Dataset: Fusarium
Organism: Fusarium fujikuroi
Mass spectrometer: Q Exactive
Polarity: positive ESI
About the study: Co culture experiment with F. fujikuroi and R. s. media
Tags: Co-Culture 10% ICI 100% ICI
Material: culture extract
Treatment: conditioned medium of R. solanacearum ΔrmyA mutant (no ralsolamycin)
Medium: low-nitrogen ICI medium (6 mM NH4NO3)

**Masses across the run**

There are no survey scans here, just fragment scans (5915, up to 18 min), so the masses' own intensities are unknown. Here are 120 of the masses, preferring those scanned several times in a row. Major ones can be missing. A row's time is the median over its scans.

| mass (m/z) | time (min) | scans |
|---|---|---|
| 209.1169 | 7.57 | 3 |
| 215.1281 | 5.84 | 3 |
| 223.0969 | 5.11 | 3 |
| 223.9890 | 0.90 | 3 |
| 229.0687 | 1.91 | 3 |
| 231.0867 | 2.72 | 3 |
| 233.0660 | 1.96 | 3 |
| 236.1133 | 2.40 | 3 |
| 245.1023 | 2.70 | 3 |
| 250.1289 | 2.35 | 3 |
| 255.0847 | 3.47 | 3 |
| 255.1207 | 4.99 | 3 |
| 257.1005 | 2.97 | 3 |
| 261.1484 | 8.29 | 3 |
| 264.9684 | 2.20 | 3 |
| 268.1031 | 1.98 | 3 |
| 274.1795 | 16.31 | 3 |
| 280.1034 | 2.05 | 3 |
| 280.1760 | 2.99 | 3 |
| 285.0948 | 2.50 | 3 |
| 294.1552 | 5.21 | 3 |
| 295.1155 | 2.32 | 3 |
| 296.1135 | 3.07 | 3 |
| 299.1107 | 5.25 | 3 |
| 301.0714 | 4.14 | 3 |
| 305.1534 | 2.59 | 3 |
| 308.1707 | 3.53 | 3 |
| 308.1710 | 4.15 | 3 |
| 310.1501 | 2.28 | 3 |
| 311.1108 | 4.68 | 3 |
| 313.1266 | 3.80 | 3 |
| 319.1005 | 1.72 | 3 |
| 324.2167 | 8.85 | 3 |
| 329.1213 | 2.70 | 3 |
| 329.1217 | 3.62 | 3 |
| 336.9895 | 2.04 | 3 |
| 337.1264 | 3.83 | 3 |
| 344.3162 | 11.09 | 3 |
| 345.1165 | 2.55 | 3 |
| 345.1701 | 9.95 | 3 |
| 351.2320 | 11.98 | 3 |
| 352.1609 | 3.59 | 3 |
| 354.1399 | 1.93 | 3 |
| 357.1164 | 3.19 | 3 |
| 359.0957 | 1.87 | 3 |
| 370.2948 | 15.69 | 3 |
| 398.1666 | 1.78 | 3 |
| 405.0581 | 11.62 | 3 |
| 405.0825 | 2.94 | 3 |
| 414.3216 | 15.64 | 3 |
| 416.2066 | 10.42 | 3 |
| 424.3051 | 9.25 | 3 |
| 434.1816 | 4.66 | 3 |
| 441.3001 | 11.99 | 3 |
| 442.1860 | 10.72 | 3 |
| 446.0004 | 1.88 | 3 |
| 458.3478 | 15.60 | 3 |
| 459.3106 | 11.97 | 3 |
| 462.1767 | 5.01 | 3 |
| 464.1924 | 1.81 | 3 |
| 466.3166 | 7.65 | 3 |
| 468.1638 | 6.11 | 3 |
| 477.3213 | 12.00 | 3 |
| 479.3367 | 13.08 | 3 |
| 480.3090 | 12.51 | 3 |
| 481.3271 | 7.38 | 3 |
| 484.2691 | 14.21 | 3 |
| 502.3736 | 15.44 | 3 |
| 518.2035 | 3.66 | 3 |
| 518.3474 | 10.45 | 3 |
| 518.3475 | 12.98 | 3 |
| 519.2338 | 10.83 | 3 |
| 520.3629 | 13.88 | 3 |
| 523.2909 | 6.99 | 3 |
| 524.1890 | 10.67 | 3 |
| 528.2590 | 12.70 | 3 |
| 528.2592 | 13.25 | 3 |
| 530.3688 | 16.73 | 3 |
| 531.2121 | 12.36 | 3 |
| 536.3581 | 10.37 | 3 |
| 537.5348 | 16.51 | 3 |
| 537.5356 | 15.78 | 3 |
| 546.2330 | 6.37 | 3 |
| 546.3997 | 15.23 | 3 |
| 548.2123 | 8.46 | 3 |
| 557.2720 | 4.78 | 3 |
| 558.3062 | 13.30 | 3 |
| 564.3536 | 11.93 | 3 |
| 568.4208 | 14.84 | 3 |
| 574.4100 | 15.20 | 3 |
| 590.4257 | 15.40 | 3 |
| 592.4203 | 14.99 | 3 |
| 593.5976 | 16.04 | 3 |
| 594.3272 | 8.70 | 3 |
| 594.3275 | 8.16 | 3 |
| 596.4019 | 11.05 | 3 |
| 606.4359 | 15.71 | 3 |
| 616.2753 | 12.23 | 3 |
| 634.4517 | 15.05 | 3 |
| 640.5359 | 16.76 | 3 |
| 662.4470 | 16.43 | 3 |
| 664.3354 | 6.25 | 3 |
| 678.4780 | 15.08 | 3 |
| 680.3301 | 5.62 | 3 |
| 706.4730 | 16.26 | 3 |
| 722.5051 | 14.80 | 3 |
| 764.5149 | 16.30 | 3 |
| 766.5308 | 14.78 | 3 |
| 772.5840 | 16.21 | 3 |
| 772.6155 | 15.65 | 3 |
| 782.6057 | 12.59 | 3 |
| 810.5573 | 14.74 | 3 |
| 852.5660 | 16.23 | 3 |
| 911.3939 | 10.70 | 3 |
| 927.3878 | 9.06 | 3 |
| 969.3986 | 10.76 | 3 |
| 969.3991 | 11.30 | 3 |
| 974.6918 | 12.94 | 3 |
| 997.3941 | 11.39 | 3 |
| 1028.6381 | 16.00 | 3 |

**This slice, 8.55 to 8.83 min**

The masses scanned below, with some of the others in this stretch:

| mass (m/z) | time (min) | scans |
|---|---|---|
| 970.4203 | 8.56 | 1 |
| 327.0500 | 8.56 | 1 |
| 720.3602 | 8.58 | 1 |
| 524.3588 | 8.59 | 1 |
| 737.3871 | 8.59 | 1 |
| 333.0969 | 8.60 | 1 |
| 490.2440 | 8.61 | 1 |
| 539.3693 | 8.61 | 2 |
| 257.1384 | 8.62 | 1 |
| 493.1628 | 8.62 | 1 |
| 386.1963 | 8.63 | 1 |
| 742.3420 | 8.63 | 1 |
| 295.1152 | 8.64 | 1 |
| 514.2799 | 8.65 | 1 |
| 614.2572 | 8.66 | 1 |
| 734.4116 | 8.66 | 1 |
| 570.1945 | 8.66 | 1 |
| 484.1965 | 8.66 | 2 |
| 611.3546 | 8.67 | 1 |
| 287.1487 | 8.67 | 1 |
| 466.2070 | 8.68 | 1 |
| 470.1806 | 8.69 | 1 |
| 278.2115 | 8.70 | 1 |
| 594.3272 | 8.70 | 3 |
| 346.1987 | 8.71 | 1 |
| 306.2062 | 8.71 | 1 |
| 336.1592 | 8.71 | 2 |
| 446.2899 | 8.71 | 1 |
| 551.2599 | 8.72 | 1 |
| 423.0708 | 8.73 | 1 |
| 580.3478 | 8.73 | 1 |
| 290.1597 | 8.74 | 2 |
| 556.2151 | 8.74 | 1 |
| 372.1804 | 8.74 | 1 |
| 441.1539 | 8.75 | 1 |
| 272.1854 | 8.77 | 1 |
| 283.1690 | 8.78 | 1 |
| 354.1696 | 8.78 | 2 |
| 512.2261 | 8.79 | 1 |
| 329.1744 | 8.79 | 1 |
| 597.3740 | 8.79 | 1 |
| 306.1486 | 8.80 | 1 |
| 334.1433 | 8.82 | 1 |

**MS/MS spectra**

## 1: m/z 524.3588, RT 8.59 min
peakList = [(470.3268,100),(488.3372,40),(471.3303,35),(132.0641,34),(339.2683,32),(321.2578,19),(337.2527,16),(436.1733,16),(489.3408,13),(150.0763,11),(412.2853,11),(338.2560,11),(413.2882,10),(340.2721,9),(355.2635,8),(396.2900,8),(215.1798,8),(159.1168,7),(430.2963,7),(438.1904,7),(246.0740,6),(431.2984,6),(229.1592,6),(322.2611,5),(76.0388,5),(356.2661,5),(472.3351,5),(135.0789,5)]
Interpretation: Likely formula C29H49NO7 ([M+H]+, ion C29H50NO7+). Confidence 0.91. Likely class: Steroids and steroid derivatives.
Peak assignments: 488.3372 C29H46NO5+ loss of 2 H2O; 470.3268 C29H44NO4+ loss of 3 H2O; 430.2963 C26H40NO4+; 412.2853 C26H38NO3+; 396.2900 C26H38NO2+; 338.2560 C16H36NO6+; 229.1592 C16H21O+; 215.1798 C16H23+; 159.1168 C12H15+; 150.0763 C5H12NO4+; 76.0388 C2H6NO2+
Candidates for C29H49NO7 [M+H]+, with the chance of each: CC(CCC(=O)NCC(=O)OCC(O)CO)C1CCC2C3CCC4CC(O)CCC4(C)C3CC(O)C12C (in silico), p=0.21; none of these, p=0.79

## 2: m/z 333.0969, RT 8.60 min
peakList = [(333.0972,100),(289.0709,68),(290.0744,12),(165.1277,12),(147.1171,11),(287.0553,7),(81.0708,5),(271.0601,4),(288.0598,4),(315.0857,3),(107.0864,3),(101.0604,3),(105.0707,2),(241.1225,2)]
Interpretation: Likely formula C17H16O7 ([M+H]+, ion C17H17O7+). Confidence 0.93.
Peak assignments: 333.0972 C17H17O7+ (precursor); 289.0709 C15H13O6+ loss of C2H4O; 287.0553 C15H11O6+ loss of C2H6O; 271.0601 C15H11O5+ loss of C2H6O2; 107.0864 C8H11+; 101.0604 C5H9O2+; 81.0708 C6H9+

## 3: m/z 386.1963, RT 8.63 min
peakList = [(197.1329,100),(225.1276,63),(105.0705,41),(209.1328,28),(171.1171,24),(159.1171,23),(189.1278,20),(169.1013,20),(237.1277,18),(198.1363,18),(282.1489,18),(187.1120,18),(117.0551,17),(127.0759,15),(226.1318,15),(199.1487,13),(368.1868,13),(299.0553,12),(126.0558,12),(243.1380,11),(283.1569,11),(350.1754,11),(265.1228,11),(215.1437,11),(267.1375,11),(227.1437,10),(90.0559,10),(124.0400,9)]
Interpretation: The ion is C22H28NO5+. Confidence 0.94.
Peak assignments: 368.1868 C22H26NO4+ loss of H2O; 350.1754 C22H24NO3+ loss of 2 H2O; 283.1569 C18H21NO2+•; 282.1489 C18H20NO2+; 265.1228 C18H17O2+; 243.1380 C16H19O2+; 237.1277 C17H17O+; 227.1437 C16H19O+; 225.1276 C16H17O+; 215.1437 C15H19O+; 209.1328 C16H17+; 199.1487 C15H19+; 197.1329 C15H17+; 189.1278 C13H17O+; 187.1120 C13H15O+; 171.1171 C13H15+; 169.1013 C13H13+; 159.1171 C12H15+; 127.0759 C7H11O2+; 126.0558 C6H8NO2+; 124.0400 C6H6NO2+; 117.0551 C5H9O3+; 105.0705 C8H9+; 90.0559 C3H8NO2+

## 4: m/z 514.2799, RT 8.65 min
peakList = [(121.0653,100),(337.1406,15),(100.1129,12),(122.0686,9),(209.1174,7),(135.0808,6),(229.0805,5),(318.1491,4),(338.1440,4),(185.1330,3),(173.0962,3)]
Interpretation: Small ions: 135.0808 C9H11O+, 121.0653 C8H9O+, 100.1129 C6H14N+.

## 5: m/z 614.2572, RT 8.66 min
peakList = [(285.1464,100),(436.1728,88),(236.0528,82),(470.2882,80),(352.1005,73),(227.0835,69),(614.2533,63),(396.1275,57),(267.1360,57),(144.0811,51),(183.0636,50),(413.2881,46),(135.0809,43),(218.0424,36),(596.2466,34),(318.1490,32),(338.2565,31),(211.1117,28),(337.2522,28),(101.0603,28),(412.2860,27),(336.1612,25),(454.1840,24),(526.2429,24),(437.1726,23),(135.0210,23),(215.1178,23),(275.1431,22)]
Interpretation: Small ions: 144.0811 C10H10N+, 135.0809 C9H11O+, 101.0603 C5H9O2+. Candidate ion formulas, none certain: C30H41NNaO11+ 0.30.

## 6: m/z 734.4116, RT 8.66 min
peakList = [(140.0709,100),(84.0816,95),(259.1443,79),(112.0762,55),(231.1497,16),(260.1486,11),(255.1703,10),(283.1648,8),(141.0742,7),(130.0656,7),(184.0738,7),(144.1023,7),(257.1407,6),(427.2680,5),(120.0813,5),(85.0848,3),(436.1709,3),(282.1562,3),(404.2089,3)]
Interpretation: Tentative composition C40H56N5O8+. Confidence 0.65.
Peak assignments: 259.1443 C15H19N2O2+; 257.1407 C14H17N4O+; 231.1497 C14H19N2O+; 144.1023 C7H14NO2+; 140.0709 C7H10NO2+; 130.0656 C9H8N+; 120.0813 C8H10N+; 112.0762 C6H10NO+; 84.0816 C5H10N+

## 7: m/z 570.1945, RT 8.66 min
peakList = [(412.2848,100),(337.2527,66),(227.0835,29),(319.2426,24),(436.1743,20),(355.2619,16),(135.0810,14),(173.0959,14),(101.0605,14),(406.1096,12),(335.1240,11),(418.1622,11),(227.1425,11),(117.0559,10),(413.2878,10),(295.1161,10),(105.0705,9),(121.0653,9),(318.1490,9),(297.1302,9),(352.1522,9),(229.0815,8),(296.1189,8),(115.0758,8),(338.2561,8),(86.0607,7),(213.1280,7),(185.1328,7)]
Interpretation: Likely formula C27H33NO11 ([M+Na]+, ion C27H33NNaO11+). Another ion of the same compound would help confirm this. Confidence 0.83.
Peak assignments: 436.1743 C23H27NNaO6+; 352.1522 C19H23NNaO4+; 295.1161 C13H20NaO6+; 227.1425 C14H20NaO+; 213.1280 C15H17O+; 185.1328 C14H17+; 173.0959 C12H13O+; 135.0810 C9H11O+; 121.0653 C8H9O+; 117.0559 C5H9O3+; 115.0758 C6H11O2+; 105.0705 C8H9+; 101.0605 C5H9O2+; 86.0607 C4H8NO+

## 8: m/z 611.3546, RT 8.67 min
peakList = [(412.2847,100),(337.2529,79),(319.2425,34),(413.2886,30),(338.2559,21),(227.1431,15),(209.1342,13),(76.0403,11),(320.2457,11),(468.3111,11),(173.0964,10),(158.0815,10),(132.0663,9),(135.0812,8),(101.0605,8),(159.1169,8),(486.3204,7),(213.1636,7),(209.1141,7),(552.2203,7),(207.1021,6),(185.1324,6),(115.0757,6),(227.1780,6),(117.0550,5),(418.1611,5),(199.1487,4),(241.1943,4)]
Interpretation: Small ions: 159.1169 C12H15+, 158.0815 C7H12NO3+, 135.0812 C9H11O+, 132.0663 C5H10NO3+, 117.0550 C5H9O3+, 115.0757 C6H11O2+, 101.0605 C5H9O2+, 76.0403 C2H6NO2+. Candidate ion formulas, none certain: C31H51N2O10+ 0.09.

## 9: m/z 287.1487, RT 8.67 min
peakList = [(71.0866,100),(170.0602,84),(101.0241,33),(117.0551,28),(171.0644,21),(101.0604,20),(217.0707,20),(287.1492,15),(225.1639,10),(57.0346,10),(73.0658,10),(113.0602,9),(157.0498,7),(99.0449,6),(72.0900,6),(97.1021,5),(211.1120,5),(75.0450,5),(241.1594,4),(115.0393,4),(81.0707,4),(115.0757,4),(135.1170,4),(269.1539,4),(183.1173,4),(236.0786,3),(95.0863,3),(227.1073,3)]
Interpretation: Small ions: 117.0551 C5H9O3+, 113.0602 C6H9O2+, 101.0604 C5H9O2+, 101.0241 C4H5O3+, 99.0449 C5H7O2+.

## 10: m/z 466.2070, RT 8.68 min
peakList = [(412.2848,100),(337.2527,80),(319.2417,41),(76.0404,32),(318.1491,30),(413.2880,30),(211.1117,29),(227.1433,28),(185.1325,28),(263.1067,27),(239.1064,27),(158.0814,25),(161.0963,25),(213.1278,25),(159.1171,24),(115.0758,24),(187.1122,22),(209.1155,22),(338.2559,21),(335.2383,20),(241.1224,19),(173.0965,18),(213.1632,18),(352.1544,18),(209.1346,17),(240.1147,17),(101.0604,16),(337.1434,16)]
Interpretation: Small ions: 159.1171 C12H15+, 115.0758 C6H11O2+, 101.0604 C5H9O2+.

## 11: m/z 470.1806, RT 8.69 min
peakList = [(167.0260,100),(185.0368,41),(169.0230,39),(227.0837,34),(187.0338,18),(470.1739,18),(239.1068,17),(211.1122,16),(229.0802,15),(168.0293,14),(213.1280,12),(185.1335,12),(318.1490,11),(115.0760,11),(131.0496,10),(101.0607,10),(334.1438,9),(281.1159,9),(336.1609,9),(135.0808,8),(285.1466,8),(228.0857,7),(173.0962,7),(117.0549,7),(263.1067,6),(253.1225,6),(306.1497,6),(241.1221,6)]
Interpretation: Small ions: 135.0808 C9H11O+, 117.0549 C5H9O3+, 115.0760 C6H11O2+, 101.0607 C5H9O2+.

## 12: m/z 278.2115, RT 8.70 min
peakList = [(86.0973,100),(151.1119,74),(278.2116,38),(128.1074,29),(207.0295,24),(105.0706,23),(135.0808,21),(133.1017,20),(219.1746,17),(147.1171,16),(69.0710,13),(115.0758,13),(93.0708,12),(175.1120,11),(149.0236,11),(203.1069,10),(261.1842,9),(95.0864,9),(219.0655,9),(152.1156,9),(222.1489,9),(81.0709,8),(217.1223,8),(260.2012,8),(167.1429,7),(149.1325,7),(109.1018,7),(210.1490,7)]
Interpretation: The ion is C17H28NO2+. Confidence 0.99.
Peak assignments: 278.2116 C17H28NO2+ (precursor); 260.2012 C17H26NO+ loss of H2O; 222.1489 C13H20NO2+ loss of C4H8; 219.1746 C15H23O+ loss of C2H5NO; 210.1490 C12H20NO2+ loss of C5H8; 175.1120 C12H15O+; 167.1429 C11H19O+; 151.1119 C10H15O+; 149.1325 C11H17+; 147.1171 C11H15+; 135.0808 C9H11O+; 133.1017 C10H13+; 128.1074 C7H14NO+; 115.0758 C6H11O2+; 109.1018 C8H13+; 105.0706 C8H9+; 95.0864 C7H11+; 93.0708 C7H9+; 86.0973 C5H12N+; 81.0709 C6H9+; 69.0710 C5H9+

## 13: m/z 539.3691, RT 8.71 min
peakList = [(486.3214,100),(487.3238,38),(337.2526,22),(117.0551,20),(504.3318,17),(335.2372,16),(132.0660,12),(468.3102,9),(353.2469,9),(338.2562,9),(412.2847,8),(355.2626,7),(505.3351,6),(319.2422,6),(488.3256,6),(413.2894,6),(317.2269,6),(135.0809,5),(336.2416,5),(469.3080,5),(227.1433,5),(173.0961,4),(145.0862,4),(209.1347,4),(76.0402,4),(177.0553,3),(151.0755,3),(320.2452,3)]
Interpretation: Likely formula C29H47NO7 ([M+NH4]+, ion C29H51N2O7+). Confidence 0.98. Likely class: Steroids and steroid derivatives.
Peak assignments: 504.3318 C29H46NO6+ loss of H2O + NH3; 486.3214 C29H44NO5+ loss of 2 H2O + NH3; 469.3080 C28H41N2O4+; 412.2847 C26H38NO3+; 227.1433 C16H19O+; 173.0961 C12H13O+; 145.0862 C7H13O3+; 135.0809 C9H11O+; 132.0660 C5H10NO3+; 117.0551 C5H9O3+

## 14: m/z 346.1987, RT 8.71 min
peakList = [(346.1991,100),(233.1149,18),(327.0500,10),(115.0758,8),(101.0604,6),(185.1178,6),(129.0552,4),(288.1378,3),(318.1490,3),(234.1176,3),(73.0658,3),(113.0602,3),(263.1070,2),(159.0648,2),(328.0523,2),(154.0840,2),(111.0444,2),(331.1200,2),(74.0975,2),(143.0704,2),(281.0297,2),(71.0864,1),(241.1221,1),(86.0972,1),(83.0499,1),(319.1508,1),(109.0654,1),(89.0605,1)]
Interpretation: Tentative composition C18H29NNaO4+. Confidence 0.51.
Peak assignments: 346.1991 C18H29NNaO4+ (precursor); 233.1149 C12H18NaO3+; 185.1178 C10H17O3+; 159.0648 C7H11O4+; 154.0840 C6H13NNaO2+; 143.0704 C7H11O3+; 129.0552 C6H9O3+; 115.0758 C6H11O2+; 113.0602 C6H9O2+; 111.0444 C6H7O2+; 109.0654 C7H9O+; 101.0604 C5H9O2+; 86.0972 C5H12N+; 83.0499 C5H7O+; 74.0975 C4H12N+; 73.0658 C4H9O+; 71.0864 C5H11+

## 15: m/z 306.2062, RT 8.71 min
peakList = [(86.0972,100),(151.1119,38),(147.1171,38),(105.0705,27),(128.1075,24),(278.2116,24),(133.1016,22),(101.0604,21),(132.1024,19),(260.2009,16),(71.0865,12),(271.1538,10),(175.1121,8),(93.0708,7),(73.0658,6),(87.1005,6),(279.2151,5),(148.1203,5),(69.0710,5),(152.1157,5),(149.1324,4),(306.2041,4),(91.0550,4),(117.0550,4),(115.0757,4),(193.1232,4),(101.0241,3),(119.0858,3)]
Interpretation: The ion is C18H28NO3+. Confidence 1.00. Likely class: Carboxylic acids and derivatives.
Peak assignments: 306.2041 C18H28NO3+ (precursor); 278.2116 C17H28NO2+ loss of CO; 260.2009 C17H26NO+ loss of CH2O2; 175.1121 C12H15O+; 151.1119 C10H15O+; 149.1324 C11H17+; 147.1171 C11H15+; 133.1016 C10H13+; 132.1024 C6H14NO2+; 128.1075 C7H14NO+; 117.0550 C5H9O3+; 105.0705 C8H9+; 101.0604 C5H9O2+; 93.0708 C7H9+; 91.0550 C7H7+; 86.0972 C5H12N+; 73.0658 C4H9O+; 71.0865 C5H11+; 69.0710 C5H9+

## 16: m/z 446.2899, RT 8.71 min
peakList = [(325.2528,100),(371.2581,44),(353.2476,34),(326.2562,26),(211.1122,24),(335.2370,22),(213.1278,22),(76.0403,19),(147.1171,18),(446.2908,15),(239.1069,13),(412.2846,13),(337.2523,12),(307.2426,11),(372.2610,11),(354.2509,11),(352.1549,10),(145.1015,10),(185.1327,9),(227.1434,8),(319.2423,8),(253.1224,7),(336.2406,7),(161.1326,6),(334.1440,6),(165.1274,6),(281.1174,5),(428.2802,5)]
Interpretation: Tentative composition C26H40NO5+. Confidence 0.72.
Peak assignments: 446.2908 C26H40NO5+ (precursor); 428.2802 C26H38NO4+ loss of H2O; 371.2581 C24H35O3+ loss of C2H5NO2; 353.2476 C24H33O2+ loss of C2H7NO3; 335.2370 C24H31O+; 325.2528 C23H33O+; 319.2423 C24H31+; 307.2426 C23H31+; 239.1069 C16H15O2+; 227.1434 C16H19O+; 213.1278 C15H17O+; 211.1122 C15H15O+; 185.1327 C14H17+; 165.1274 C11H17O+; 161.1326 C12H17+; 147.1171 C11H15+; 145.1015 C11H13+; 76.0403 C2H6NO2+

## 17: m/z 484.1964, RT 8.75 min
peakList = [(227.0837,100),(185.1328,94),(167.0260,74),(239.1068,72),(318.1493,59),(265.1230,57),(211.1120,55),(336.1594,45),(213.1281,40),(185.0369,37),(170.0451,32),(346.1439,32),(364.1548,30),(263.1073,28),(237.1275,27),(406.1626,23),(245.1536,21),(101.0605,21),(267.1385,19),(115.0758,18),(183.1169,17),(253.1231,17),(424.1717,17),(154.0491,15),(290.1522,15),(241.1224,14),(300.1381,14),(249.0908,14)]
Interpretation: Likely formula C26H29NO8 ([M+H]+, ion C26H30NO8+). Confidence 0.86.
Peak assignments: 406.1626 C21H26O8+•; 364.1548 C22H22NO4+; 346.1439 C22H20NO3+; 336.1594 C21H22NO3+; 318.1493 C21H20NO2+; 300.1381 C21H18NO+; 290.1522 C17H22O4+•; 267.1385 C18H19O2+; 265.1230 C18H17O2+; 263.1073 C18H15O2+; 253.1231 C17H17O2+; 245.1536 C16H21O2+; 241.1224 C16H17O2+; 239.1068 C16H15O2+; 237.1275 C17H17O+; 213.1281 C15H17O+; 211.1120 C15H15O+; 185.1328 C14H17+; 183.1169 C14H15+; 170.0451 C7H8NO4+; 115.0758 C6H11O2+; 101.0605 C5H9O2+

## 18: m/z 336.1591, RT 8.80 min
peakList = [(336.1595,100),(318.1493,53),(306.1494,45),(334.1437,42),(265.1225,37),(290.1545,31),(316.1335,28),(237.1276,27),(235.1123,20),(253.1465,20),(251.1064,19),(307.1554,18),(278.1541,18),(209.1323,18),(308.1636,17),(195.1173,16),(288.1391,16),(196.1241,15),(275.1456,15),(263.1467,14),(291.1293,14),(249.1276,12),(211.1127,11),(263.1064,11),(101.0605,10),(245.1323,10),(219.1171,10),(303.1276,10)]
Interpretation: The ion is C21H22NO3+. Confidence 0.99.
Peak assignments: 336.1595 C21H22NO3+ (precursor); 318.1493 C21H20NO2+ loss of H2O; 306.1494 C20H20NO2+ loss of CH2O; 303.1276 C20H17NO2+•; 290.1545 C20H20NO+ loss of CH2O2; 288.1391 C20H18NO+ loss of CH4O2; 278.1541 C19H20NO+ loss of C2H2O2; 265.1225 C18H17O2+ loss of C3H5NO; 253.1465 C17H19NO+•; 249.1276 C18H17O+ loss of C3H5NO2; 245.1323 C19H17+ loss of C2H5NO3; 237.1276 C17H17O+ loss of C4H5NO2; 235.1123 C17H15O+; 219.1171 C17H15+; 211.1127 C15H15O+; 209.1323 C16H17+; 195.1173 C15H15+; 101.0605 C5H9O2+

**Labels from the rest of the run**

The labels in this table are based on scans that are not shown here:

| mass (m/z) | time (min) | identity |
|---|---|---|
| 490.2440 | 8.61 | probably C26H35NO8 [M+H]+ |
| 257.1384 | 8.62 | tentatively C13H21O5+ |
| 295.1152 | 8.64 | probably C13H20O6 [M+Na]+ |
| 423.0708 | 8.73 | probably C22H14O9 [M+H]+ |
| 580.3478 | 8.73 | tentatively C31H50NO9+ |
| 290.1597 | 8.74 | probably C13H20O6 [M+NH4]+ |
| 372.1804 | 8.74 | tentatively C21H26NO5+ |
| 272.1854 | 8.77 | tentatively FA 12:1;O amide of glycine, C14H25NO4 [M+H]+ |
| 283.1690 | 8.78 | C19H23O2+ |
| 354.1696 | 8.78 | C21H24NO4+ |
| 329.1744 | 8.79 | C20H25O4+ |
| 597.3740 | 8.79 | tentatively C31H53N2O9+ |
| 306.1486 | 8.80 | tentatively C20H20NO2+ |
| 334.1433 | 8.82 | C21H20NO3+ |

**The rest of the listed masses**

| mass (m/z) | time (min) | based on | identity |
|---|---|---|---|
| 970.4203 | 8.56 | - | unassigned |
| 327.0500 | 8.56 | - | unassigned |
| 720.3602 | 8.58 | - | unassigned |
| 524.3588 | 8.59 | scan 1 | probably C29H49NO7 [M+H]+ |
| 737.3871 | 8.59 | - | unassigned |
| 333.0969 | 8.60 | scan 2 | probably C17H16O7 [M+H]+ |
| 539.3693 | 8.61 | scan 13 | probably C29H47NO7 [M+NH4]+ |
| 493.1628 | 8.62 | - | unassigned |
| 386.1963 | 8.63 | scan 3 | C22H28NO5+ |
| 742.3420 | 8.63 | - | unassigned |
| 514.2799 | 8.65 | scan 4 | unassigned |
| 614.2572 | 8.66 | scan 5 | unassigned |
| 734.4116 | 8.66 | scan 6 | tentatively C40H56N5O8+ |
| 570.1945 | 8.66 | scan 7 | probably C27H33NO11 [M+Na]+ |
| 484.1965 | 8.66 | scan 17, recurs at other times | probably C26H29NO8 [M+H]+ (perhaps background, or a peak's tail) |
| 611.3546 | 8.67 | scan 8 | unassigned |
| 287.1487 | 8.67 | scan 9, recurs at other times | unassigned (perhaps background, or a peak's tail) |
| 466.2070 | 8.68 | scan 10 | unassigned |
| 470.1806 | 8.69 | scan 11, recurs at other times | unassigned (perhaps background, or a peak's tail) |
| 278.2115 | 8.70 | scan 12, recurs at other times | C17H28NO2+ (perhaps background, or a peak's tail) |
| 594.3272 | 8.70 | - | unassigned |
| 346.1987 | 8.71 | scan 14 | tentatively C18H29NNaO4+ |
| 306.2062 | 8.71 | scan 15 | C18H28NO3+ |
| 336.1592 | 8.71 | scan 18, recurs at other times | C21H22NO3+ (perhaps background, or a peak's tail) |
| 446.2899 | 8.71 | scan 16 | tentatively C26H40NO5+ |
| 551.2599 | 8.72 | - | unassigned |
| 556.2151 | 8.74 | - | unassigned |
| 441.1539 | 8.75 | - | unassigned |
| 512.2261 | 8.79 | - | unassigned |